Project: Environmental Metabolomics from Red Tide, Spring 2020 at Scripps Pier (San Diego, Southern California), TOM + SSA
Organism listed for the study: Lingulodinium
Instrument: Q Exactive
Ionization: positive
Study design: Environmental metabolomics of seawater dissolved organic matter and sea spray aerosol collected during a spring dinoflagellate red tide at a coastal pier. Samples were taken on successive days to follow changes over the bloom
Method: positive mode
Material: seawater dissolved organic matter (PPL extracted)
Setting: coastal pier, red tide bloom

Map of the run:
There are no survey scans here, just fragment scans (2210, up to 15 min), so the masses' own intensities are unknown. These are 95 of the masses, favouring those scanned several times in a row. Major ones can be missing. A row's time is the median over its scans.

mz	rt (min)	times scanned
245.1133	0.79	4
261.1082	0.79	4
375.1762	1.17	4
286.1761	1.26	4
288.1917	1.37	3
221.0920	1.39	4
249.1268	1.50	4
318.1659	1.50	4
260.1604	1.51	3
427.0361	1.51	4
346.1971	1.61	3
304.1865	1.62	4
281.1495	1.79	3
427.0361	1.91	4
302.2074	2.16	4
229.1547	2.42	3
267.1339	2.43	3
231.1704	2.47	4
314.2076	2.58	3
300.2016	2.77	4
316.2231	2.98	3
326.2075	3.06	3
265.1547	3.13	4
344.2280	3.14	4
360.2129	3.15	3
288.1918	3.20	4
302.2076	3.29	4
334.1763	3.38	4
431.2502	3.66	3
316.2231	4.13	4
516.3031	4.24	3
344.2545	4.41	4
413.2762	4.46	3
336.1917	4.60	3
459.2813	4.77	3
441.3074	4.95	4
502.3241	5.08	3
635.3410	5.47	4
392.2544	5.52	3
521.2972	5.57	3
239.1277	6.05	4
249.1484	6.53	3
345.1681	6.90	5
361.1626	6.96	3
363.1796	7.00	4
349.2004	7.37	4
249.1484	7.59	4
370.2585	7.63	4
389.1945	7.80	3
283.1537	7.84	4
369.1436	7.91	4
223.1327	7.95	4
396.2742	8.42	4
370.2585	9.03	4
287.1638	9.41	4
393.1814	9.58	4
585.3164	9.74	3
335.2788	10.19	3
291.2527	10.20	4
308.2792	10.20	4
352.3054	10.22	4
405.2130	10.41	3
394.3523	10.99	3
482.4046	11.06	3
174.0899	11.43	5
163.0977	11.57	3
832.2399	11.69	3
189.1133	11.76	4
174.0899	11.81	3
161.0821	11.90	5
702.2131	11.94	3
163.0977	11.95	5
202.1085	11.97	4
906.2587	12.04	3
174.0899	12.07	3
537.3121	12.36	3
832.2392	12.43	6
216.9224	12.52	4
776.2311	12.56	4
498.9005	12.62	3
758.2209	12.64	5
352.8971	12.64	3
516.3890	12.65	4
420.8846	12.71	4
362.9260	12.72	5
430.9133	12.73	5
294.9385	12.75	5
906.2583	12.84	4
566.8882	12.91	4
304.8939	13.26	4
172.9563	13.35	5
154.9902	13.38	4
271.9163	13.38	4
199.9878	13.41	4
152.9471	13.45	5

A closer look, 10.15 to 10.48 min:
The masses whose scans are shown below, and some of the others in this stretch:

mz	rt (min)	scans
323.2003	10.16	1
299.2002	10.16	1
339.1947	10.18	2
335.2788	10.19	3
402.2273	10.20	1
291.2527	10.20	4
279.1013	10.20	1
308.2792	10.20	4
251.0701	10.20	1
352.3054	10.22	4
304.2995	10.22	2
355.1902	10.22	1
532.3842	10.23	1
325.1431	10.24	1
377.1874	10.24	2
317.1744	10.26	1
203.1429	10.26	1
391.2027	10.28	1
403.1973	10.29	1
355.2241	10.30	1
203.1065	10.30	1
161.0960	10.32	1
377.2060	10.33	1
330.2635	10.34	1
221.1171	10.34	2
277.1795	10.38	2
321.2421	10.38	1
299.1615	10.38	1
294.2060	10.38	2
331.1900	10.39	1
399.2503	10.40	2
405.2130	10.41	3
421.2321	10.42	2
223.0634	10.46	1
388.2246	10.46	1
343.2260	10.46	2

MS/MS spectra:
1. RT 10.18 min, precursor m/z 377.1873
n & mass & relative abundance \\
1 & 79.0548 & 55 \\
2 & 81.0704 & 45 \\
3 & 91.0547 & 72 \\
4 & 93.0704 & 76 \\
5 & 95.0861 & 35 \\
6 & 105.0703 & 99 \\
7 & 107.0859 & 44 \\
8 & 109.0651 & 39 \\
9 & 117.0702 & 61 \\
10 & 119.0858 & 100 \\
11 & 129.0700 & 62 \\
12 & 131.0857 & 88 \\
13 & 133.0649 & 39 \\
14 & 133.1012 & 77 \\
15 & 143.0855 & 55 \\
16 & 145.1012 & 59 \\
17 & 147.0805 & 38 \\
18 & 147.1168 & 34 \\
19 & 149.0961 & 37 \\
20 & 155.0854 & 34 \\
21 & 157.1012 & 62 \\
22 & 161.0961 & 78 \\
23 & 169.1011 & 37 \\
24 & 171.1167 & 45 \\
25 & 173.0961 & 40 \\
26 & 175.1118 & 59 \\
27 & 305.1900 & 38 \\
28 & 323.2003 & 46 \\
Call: Fragments with one fitting formula: 171.1167 C13H15+, 169.1011 C13H13+, 157.1012 C12H13+, 155.0854 C12H11+, 147.1168 C11H15+, 145.1012 C11H13+, 143.0855 C11H11+, 133.1012 C10H13+, 131.0857 C10H11+, 129.0700 C10H9+, 119.0858 C9H11+, 117.0702 C9H9+, 109.0651 C7H9O+, 107.0859 C8H11+, 105.0703 C8H9+, 95.0861 C7H11+, 93.0704 C7H9+, 91.0547 C7H7+, 81.0704 C6H9+, 79.0548 C6H7+. Formula candidates: C21H30O4P+, score 0.46; C20H26FN2O4+, score 0.28; C23H25N2O3+, score 0.14.

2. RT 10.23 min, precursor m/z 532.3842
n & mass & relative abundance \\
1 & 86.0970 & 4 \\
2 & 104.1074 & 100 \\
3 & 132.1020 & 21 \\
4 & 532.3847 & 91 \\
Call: Formula candidates: C28H54NO8+, score 0.83. Under C28H54NO8+: fragments: 132.1020 C6H14NO2+, 104.1074 C5H14NO+, 86.0970 C5H12N+.

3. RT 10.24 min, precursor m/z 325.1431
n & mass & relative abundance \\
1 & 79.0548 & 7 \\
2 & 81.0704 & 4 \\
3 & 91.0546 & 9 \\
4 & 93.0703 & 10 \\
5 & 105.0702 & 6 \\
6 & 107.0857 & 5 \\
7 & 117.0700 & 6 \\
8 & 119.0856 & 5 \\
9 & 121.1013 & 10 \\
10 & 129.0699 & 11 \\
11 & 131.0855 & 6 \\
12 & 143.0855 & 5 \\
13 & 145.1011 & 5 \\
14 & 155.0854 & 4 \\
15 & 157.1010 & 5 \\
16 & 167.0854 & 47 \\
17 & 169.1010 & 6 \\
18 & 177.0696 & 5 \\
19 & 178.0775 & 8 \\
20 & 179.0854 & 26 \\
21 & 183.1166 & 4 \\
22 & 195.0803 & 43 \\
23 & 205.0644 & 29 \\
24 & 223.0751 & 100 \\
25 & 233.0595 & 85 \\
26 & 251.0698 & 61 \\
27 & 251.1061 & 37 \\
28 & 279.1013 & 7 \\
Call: The ion is C20H21O4+. Estimated probability 0.95.
Peaks:
- m/z 79.0548 C6H7+
- m/z 81.0704 C6H9+
- m/z 91.0546 C7H7+
- m/z 93.0703 C7H9+
- m/z 105.0702 C8H9+
- m/z 107.0857 C8H11+
- m/z 117.0700 C9H9+
- m/z 119.0856 C9H11+
- m/z 121.1013 C9H13+
- m/z 129.0699 C10H9+
- m/z 131.0855 C10H11+
- m/z 143.0855 C11H11+
- m/z 145.1011 C11H13+
- m/z 155.0854 C12H11+
- m/z 157.1010 C12H13+
- m/z 167.0854 C13H11+
- m/z 169.1010 C13H13+
- m/z 177.0696 C14H9+
- m/z 179.0854 C14H11+
- m/z 183.1166 C14H15+
- m/z 195.0803 C14H11O+
- m/z 205.0644 C15H9O+
- m/z 223.0751 C15H11O2+
- m/z 251.0698 C16H11O3+
- m/z 251.1061 C17H15O2+
- m/z 279.1013 C18H15O3+

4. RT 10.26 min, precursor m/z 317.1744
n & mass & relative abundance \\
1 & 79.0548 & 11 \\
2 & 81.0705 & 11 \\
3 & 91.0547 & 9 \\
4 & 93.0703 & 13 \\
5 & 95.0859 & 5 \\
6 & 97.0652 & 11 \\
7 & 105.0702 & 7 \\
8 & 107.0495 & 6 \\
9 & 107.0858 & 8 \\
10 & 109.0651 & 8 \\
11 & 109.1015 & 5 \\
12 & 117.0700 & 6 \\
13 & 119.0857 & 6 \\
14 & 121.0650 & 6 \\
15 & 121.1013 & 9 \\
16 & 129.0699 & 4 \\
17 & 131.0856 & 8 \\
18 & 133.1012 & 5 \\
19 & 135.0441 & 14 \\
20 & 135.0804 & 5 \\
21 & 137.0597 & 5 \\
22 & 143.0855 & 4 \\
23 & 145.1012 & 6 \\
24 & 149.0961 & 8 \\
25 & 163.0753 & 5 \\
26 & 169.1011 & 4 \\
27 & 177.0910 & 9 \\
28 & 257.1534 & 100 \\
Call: The ion is C19H25O4+. Estimated probability 1.00.
Peaks:
- m/z 79.0548 C6H7+
- m/z 81.0705 C6H9+
- m/z 91.0547 C7H7+
- m/z 93.0703 C7H9+
- m/z 95.0859 C7H11+
- m/z 97.0652 C6H9O+
- m/z 105.0702 C8H9+
- m/z 107.0495 C7H7O+
- m/z 107.0858 C8H11+
- m/z 109.0651 C7H9O+
- m/z 109.1015 C8H13+
- m/z 117.0700 C9H9+
- m/z 119.0857 C9H11+
- m/z 121.0650 C8H9O+
- m/z 121.1013 C9H13+
- m/z 129.0699 C10H9+
- m/z 131.0856 C10H11+
- m/z 133.1012 C10H13+
- m/z 135.0441 C8H7O2+
- m/z 135.0804 C9H11O+
- m/z 137.0597 C8H9O2+
- m/z 143.0855 C11H11+
- m/z 145.1012 C11H13+
- m/z 149.0961 C10H13O+
- m/z 163.0753 C10H11O2+
- m/z 169.1011 C13H13+
- m/z 177.0910 C11H13O2+
- m/z 257.1534 C17H21O2+

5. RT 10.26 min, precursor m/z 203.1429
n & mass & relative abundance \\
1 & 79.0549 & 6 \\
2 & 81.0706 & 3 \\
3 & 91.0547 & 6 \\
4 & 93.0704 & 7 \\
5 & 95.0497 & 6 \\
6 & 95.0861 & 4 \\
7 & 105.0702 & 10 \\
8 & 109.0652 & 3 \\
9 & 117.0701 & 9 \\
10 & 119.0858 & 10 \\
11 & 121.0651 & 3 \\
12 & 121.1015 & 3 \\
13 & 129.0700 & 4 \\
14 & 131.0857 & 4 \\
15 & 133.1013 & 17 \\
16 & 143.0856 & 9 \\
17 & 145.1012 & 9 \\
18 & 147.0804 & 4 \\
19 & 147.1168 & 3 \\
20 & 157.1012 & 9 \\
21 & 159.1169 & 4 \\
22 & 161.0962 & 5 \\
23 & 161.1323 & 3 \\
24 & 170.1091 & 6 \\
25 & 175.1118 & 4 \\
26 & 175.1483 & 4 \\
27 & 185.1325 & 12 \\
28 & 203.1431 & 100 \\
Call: Level 3: related to the [M+H-H2O]+ ion of 8a-methyl-3,5-dimethylidene-dodecahydronaphtho[2,3-b]furan-2-one, C=C1C(=O)OC2CC3(C)CCCC(=C)C3CC12, with -C (-12.0000 Da). 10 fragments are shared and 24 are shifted. That gives C14H19O+. The link is tentative.
Peaks:
- m/z 79.0549 C6H7+
- m/z 81.0706 C6H9+
- m/z 91.0547 C7H7+
- m/z 93.0704 C7H9+
- m/z 95.0861 C7H11+
- m/z 105.0702 C8H9+
- m/z 109.0652 C7H9O+
- m/z 117.0701 C9H9+
- m/z 119.0858 C9H11+
- m/z 121.0651 C8H9O+
- m/z 121.1015 C9H13+
- m/z 129.0700 C10H9+
- m/z 131.0857 C10H11+
- m/z 133.1013 C10H13+
- m/z 143.0856 C11H11+
- m/z 145.1012 C11H13+
- m/z 147.0804 C10H11O+
- m/z 147.1168 C11H15+
- m/z 157.1012 C12H13+
- m/z 159.1169 C12H15+
- m/z 161.0962 C11H13O+
- m/z 161.1323 C12H17+
- m/z 170.1091 C13H14+•
- m/z 175.1118 C12H15O+
- m/z 175.1483 C13H19+
- m/z 185.1325 C14H17+
- m/z 203.1431 C14H19O+ precursor

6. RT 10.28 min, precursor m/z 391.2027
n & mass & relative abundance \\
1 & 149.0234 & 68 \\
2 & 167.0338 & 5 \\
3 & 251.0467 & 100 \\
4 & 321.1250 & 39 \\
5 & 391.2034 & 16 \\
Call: Likely formula C22H31O4P ([M+H]+, ion C22H32O4P+). Estimated probability 0.97. Class: Organic phosphoric acids and derivatives.
Candidates for C22H31O4P [M+H]+, with the chance of each:
- bis[4-(2-methylbutan-2-yl)phenyl] hydrogen phosphate, CCC(C)(C)c1ccc(OP(=O)(O)Oc2ccc(C(C)(C)CC)cc2)cc1 (0.11)
- not listed (0.89)
Peaks:
- m/z 251.0467 C12H12O4P+
- m/z 321.1250 C17H22O4P+
- m/z 391.2034 C22H32O4P+ precursor

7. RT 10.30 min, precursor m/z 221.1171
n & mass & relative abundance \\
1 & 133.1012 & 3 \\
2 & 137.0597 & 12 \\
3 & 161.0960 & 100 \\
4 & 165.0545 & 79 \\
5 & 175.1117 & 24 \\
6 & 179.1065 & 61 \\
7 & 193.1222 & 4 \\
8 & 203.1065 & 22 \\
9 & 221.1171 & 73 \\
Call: The ion is C13H17O3+. Estimated probability 1.00.
Peaks:
- m/z 137.0597 C8H9O2+
- m/z 161.0960 C11H13O+
- m/z 165.0545 C9H9O3+
- m/z 175.1117 C12H15O+
- m/z 179.1065 C11H15O2+
- m/z 203.1065 C13H15O2+
- m/z 221.1171 C13H17O3+ precursor

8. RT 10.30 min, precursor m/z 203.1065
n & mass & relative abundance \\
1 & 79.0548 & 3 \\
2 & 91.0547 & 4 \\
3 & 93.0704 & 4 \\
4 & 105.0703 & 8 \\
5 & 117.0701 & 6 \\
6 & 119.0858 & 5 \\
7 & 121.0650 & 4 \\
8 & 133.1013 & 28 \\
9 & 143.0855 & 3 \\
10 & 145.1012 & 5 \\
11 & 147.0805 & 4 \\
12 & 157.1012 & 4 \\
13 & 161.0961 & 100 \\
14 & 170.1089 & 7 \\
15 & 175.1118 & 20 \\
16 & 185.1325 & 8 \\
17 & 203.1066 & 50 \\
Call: The ion is C13H15O2+. Estimated probability 1.00.
Peaks:
- m/z 91.0547 C7H7+
- m/z 105.0703 C8H9+
- m/z 117.0701 C9H9+
- m/z 119.0858 C9H11+
- m/z 133.1013 C10H13+
- m/z 145.1012 C11H13+
- m/z 161.0961 C11H13O+
- m/z 175.1118 C12H15O+
- m/z 203.1066 C13H15O2+ precursor

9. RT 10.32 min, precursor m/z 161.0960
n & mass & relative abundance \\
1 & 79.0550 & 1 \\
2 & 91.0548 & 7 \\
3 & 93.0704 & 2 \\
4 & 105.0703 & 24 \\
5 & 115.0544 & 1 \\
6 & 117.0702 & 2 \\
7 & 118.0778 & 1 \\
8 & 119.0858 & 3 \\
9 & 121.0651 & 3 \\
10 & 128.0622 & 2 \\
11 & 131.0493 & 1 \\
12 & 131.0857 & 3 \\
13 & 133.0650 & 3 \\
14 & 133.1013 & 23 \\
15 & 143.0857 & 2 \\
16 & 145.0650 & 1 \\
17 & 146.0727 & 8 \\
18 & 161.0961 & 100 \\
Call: Level 3: related to the [M+H]+ ion of 4-Phenyl-3-buten-2-one, CC(=O)C=Cc1ccccc1, with +CH2 (+14.0157 Da). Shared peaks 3, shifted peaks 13. Ion C11H13O+, neutral C11H12O. Suggests one more CH2 (methylated form or homolog). Treat the relationship as a lead only.
Peaks:
- m/z 79.0550 C6H7+
- m/z 91.0548 C7H7+
- m/z 93.0704 C7H9+
- m/z 105.0703 C8H9+
- m/z 115.0544 C9H7+
- m/z 117.0702 C9H9+
- m/z 119.0858 C9H11+
- m/z 121.0651 C8H9O+
- m/z 131.0493 C9H7O+
- m/z 131.0857 C10H11+
- m/z 133.1013 C10H13+
- m/z 143.0857 C11H11+
- m/z 145.0650 C10H9O+
- m/z 146.0727 C10H10O+•
- m/z 161.0961 C11H13O+ precursor

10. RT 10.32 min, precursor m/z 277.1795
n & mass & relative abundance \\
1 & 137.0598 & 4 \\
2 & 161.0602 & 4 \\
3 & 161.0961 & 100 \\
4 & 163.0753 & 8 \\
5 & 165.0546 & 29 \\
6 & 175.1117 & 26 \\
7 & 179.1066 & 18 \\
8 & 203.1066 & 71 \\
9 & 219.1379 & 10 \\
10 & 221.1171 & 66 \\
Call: The ion is C17H25O3+. Estimated probability 1.00.
Candidates for C17H24O3 [M+H]+, with the chance of each:
- CC(C)(C)C1=CC(=CC(=O)CO)C=C(C(C)(C)C)C1=O (0.10)
- not listed (0.90)
Peaks:
- m/z 161.0961 C11H13O+
- m/z 163.0753 C10H11O2+
- m/z 165.0546 C9H9O3+
- m/z 175.1117 C12H15O+
- m/z 179.1066 C11H15O2+
- m/z 203.1066 C13H15O2+
- m/z 219.1379 C14H19O2+
- m/z 221.1171 C13H17O3+

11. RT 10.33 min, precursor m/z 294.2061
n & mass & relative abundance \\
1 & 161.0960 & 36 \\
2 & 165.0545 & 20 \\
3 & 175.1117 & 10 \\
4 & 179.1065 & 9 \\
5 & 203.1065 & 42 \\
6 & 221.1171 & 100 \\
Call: The ion is C17H28NO3+. Estimated probability 1.00. Class: Benzene and substituted derivatives.
Peaks:
- m/z 161.0960 C11H13O+
- m/z 165.0545 C9H9O3+
- m/z 175.1117 C12H15O+
- m/z 179.1065 C11H15O2+
- m/z 221.1171 C13H17O3+

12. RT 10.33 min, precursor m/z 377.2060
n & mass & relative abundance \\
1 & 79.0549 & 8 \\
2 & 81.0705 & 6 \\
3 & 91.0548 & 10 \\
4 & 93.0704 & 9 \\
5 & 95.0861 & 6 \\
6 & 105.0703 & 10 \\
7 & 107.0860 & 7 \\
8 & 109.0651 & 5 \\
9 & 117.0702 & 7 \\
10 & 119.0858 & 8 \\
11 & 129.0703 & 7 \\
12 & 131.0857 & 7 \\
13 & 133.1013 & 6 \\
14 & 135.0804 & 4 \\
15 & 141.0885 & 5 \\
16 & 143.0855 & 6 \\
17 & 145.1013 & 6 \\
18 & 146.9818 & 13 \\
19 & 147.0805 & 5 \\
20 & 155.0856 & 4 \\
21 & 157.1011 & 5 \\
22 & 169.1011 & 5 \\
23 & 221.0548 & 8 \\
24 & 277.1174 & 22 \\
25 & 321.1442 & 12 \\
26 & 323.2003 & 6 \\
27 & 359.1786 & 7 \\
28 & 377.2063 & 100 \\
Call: Likely formula C16H35O6P ([M+Na]+, ion C16H35NaO6P+). Another ion of the same compound would help confirm this. Estimated probability 0.80.
Peaks:
- m/z 79.0549 C6H7+
- m/z 81.0705 C6H9+
- m/z 91.0548 C7H7+
- m/z 93.0704 C7H9+
- m/z 95.0861 C7H11+
- m/z 105.0703 C8H9+
- m/z 107.0860 C8H11+
- m/z 109.0651 C7H9O+
- m/z 117.0702 C9H9+
- m/z 119.0858 C9H11+
- m/z 129.0703 C10H9+
- m/z 131.0857 C10H11+
- m/z 133.1013 C10H13+
- m/z 135.0804 C9H11O+
- m/z 141.0885 C6H14NaO2+
- m/z 143.0855 C11H11+
- m/z 145.1013 C11H13+
- m/z 146.9818 C2H5NaO4P+
- m/z 147.0805 C10H11O+
- m/z 155.0856 C12H11+
- m/z 157.1011 C12H13+
- m/z 169.1011 C13H13+
- m/z 221.0548 C6H15NaO5P+
- m/z 277.1174 C10H23NaO5P+
- m/z 321.1442 C12H27NaO6P+
- m/z 377.2063 C16H35NaO6P+ precursor

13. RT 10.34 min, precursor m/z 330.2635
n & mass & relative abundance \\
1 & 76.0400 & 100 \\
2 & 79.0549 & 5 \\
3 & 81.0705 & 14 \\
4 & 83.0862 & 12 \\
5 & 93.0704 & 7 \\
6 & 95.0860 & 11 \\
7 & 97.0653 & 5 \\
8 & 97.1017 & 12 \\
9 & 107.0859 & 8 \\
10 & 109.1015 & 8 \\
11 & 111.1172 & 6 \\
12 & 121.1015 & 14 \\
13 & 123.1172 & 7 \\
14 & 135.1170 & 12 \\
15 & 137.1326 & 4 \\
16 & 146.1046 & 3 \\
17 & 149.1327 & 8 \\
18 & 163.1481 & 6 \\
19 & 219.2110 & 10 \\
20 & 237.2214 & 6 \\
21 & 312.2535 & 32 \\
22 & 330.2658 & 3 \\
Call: Putatively 3-hydroxyhexadecanoyl glycine (C18H35NO4, [M+H]+): CCCCCCCCCCCCCC(O)CC(=O)NCC(=O)O Chain isomers are possible. Belongs to Organic acids and derivatives / Carboxylic acids and derivatives.
Peaks:
- m/z 76.0400 C2H6NO2+
- m/z 79.0549 C6H7+
- m/z 81.0705 C6H9+
- m/z 83.0862 C6H11+
- m/z 93.0704 C7H9+
- m/z 95.0860 C7H11+
- m/z 97.0653 C6H9O+
- m/z 97.1017 C7H13+
- m/z 107.0859 C8H11+
- m/z 109.1015 C8H13+
- m/z 111.1172 C8H15+
- m/z 121.1015 C9H13+
- m/z 123.1172 C9H15+
- m/z 135.1170 C10H15+
- m/z 137.1326 C10H17+
- m/z 149.1327 C11H17+
- m/z 163.1481 C12H19+
- m/z 219.2110 C16H27+
- m/z 237.2214 C16H29O+
- m/z 312.2535 C18H34NO3+
- m/z 330.2658 C18H36NO4+ precursor

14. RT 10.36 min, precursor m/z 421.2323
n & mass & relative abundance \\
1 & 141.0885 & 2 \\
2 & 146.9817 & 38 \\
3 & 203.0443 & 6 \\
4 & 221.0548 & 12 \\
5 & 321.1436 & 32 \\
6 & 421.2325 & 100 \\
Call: Likely formula C18H39O7P ([M+Na]+, ion C18H39NaO7P+). Estimated probability 1.00. Class: Organic phosphoric acids and derivatives.
Candidates for C18H39O7P [M+Na]+, with the chance of each:
- Tri(butoxyethyl)phosphate, CCCCOCCOP(=O)(OCCOCCCC)OCCOCCCC (0.17)
- not listed (0.83)
Peaks:
- m/z 141.0885 C6H14NaO2+
- m/z 146.9817 C2H5NaO4P+
- m/z 203.0443 C6H13NaO4P+
- m/z 221.0548 C6H15NaO5P+
- m/z 321.1436 C12H27NaO6P+
- m/z 421.2325 C18H39NaO7P+ precursor

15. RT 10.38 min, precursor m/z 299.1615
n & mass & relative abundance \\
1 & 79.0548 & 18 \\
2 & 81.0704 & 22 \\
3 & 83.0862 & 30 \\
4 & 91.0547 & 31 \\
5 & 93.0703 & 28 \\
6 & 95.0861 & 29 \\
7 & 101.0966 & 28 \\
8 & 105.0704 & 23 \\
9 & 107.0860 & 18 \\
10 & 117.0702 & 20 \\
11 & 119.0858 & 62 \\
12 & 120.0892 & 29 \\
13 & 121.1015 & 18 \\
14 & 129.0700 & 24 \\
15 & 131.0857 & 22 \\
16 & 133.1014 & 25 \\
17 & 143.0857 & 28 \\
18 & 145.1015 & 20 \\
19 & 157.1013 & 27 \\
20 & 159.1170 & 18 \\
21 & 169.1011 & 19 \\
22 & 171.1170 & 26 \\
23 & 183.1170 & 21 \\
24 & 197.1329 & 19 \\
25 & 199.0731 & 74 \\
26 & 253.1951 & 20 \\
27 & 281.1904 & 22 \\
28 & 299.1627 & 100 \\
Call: The ion is C17H24NaO3+. Another ion of the same compound would help confirm this. Estimated probability 0.97.
Peaks:
- m/z 79.0548 C6H7+
- m/z 81.0704 C6H9+
- m/z 83.0862 C6H11+
- m/z 91.0547 C7H7+
- m/z 93.0703 C7H9+
- m/z 95.0861 C7H11+
- m/z 101.0966 C6H13O+
- m/z 105.0704 C8H9+
- m/z 107.0860 C8H11+
- m/z 117.0702 C9H9+
- m/z 119.0858 C9H11+
- m/z 121.1015 C9H13+
- m/z 129.0700 C10H9+
- m/z 131.0857 C10H11+
- m/z 133.1014 C10H13+
- m/z 143.0857 C11H11+
- m/z 145.1015 C11H13+
- m/z 157.1013 C12H13+
- m/z 159.1170 C12H15+
- m/z 169.1011 C13H13+
- m/z 171.1170 C13H15+
- m/z 183.1170 C14H15+
- m/z 197.1329 C15H17+
- m/z 199.0731 C11H12NaO2+
- m/z 299.1627 C17H24NaO3+ precursor

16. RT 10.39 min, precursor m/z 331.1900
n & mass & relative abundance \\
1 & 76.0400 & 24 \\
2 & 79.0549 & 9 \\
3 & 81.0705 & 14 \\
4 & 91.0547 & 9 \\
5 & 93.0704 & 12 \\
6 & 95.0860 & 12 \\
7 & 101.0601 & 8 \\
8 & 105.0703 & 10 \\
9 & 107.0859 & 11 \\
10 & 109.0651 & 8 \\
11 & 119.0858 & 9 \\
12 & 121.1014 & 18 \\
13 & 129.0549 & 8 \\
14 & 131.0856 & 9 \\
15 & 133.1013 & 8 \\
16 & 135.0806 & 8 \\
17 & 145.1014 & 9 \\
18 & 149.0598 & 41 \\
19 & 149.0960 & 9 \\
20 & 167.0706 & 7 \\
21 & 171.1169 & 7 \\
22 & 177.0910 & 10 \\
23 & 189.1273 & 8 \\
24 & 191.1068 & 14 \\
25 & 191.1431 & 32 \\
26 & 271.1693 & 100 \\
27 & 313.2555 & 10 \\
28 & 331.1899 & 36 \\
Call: The ion is C20H27O4+. Estimated probability 1.00.
Peaks:
- m/z 79.0549 C6H7+
- m/z 81.0705 C6H9+
- m/z 91.0547 C7H7+
- m/z 93.0704 C7H9+
- m/z 95.0860 C7H11+
- m/z 101.0601 C5H9O2+
- m/z 105.0703 C8H9+
- m/z 107.0859 C8H11+
- m/z 109.0651 C7H9O+
- m/z 119.0858 C9H11+
- m/z 121.1014 C9H13+
- m/z 129.0549 C6H9O3+
- m/z 131.0856 C10H11+
- m/z 133.1013 C10H13+
- m/z 135.0806 C9H11O+
- m/z 145.1014 C11H13+
- m/z 149.0598 C9H9O2+
- m/z 149.0960 C10H13O+
- m/z 167.0706 C9H11O3+
- m/z 171.1169 C13H15+
- m/z 177.0910 C11H13O2+
- m/z 189.1273 C13H17O+
- m/z 191.1068 C12H15O2+
- m/z 191.1431 C13H19O+
- m/z 271.1693 C18H23O2+
- m/z 331.1899 C20H27O4+ precursor

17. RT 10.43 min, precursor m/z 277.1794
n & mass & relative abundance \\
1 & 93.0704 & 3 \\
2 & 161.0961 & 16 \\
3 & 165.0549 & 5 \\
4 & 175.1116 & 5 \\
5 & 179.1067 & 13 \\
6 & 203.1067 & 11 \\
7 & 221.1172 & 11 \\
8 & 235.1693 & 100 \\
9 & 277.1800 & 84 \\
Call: The ion is C17H25O3+. Estimated probability 1.00.
Peaks:
- m/z 161.0961 C11H13O+
- m/z 165.0549 C9H9O3+
- m/z 175.1116 C12H15O+
- m/z 179.1067 C11H15O2+
- m/z 203.1067 C13H15O2+
- m/z 221.1172 C13H17O3+
- m/z 235.1693 C15H23O2+
- m/z 277.1800 C17H25O3+ precursor

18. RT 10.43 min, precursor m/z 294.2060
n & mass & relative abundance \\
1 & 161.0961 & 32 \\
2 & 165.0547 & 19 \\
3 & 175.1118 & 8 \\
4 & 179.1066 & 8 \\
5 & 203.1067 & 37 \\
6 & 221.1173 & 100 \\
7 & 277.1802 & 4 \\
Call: The ion is C17H28NO3+. Estimated probability 1.00. Class: Benzene and substituted derivatives.
Peaks:
- m/z 161.0961 C11H13O+
- m/z 165.0547 C9H9O3+
- m/z 175.1118 C12H15O+
- m/z 179.1066 C11H15O2+
- m/z 221.1173 C13H17O3+

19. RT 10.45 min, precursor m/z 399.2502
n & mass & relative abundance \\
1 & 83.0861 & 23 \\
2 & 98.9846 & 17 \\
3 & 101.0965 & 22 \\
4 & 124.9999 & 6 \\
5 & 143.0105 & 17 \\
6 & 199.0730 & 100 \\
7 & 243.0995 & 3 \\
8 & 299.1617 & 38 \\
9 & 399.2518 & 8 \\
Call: Comes out with scan 14, and the two masses fit one molecule, C18H39O7P, as [M+Na]+ there and [M+H]+ here. Putatively Tri(butoxyethyl)phosphate (C18H39O7P, [M+H]+): CCCCOCCOP(=O)(OCCOCCCC)OCCOCCCC. Compound class: Organic phosphoric acids and derivatives.
Peaks:
- m/z 83.0861 C6H11+
- m/z 98.9846 H4O4P+
- m/z 101.0965 C6H13O+ (*CCOCCCC)
- m/z 124.9999 C2H6O4P+
- m/z 143.0105 C2H8O5P+
- m/z 199.0730 C6H16O5P+
- m/z 243.0995 C8H20O6P+
- m/z 299.1617 C12H28O6P+ (*OP(=O)(OCCOCCCC)OCCOCCCC)
- m/z 399.2518 C18H40O7P+ precursor

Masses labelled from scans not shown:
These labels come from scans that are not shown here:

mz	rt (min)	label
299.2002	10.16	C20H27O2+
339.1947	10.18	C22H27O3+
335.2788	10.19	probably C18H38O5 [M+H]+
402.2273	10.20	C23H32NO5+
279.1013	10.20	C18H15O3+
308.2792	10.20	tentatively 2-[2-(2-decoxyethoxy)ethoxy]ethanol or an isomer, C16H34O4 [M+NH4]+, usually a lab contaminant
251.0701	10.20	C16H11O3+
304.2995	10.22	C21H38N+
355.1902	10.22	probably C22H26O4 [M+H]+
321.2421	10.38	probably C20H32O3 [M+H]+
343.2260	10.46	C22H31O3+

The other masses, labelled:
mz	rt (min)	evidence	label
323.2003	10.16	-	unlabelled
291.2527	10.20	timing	probably [M+H]+ of the molecule that gives 308.2792 (tentatively 2-[2-(2-decoxyethoxy)ethoxy]ethanol or an isomer), usually a lab contaminant
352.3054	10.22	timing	probably [M+NH4]+ of the molecule that gives 335.2788 (C18H38O5)
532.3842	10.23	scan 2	unlabelled
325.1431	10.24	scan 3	C20H21O4+
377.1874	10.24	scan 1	unlabelled
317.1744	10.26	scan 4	C19H25O4+
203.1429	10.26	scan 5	C14H19O+
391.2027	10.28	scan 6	probably C22H31O4P [M+H]+
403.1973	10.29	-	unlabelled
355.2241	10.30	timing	probably [M+H]+ of the molecule that gives 377.2060 (C16H35O6P)
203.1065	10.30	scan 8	C13H15O2+
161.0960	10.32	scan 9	probably C11H12O [M+H]+
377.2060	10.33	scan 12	probably C16H35O6P [M+Na]+
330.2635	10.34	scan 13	putatively 3-hydroxyhexadecanoyl glycine or an isomer, C18H35NO4 [M+H]+
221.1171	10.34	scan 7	C13H17O3+
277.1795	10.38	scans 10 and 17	C17H25O3+
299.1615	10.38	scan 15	probably C17H24NaO3+
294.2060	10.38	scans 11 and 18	C17H28NO3+
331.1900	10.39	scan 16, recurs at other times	C20H27O4+ (perhaps background, or a peak's tail)
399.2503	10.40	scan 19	putatively Tri(butoxyethyl)phosphate, C18H39O7P [M+H]+, usually a lab contaminant
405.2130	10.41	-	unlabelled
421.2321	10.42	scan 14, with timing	probably [M+Na]+ of the molecule that gives 399.2503 (putatively Tri(butoxyethyl)phosphate), usually a lab contaminant
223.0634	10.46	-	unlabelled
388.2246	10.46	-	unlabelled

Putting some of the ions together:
- At 10.19 min, 2 masses probably come from one molecule, C18H38O5: 335.2788 [M+H]+ and 352.3054 [M+NH4]+.
- At 10.20 min, 2 masses probably come from one molecule, tentatively 2-[2-(2-decoxyethoxy)ethoxy]ethanol or an isomer (C16H34O4), usually a lab contaminant: 308.2792 [M+NH4]+ and 291.2527 [M+H]+.
- At 10.33 min, 2 masses probably come from one molecule, C16H35O6P: 377.2060 [M+Na]+ and 355.2241 [M+H]+.
- At 10.40 min, 2 masses probably come from one molecule, putatively Tri(butoxyethyl)phosphate (C18H39O7P), usually a lab contaminant: 399.2503 [M+H]+ and 421.2321 [M+Na]+.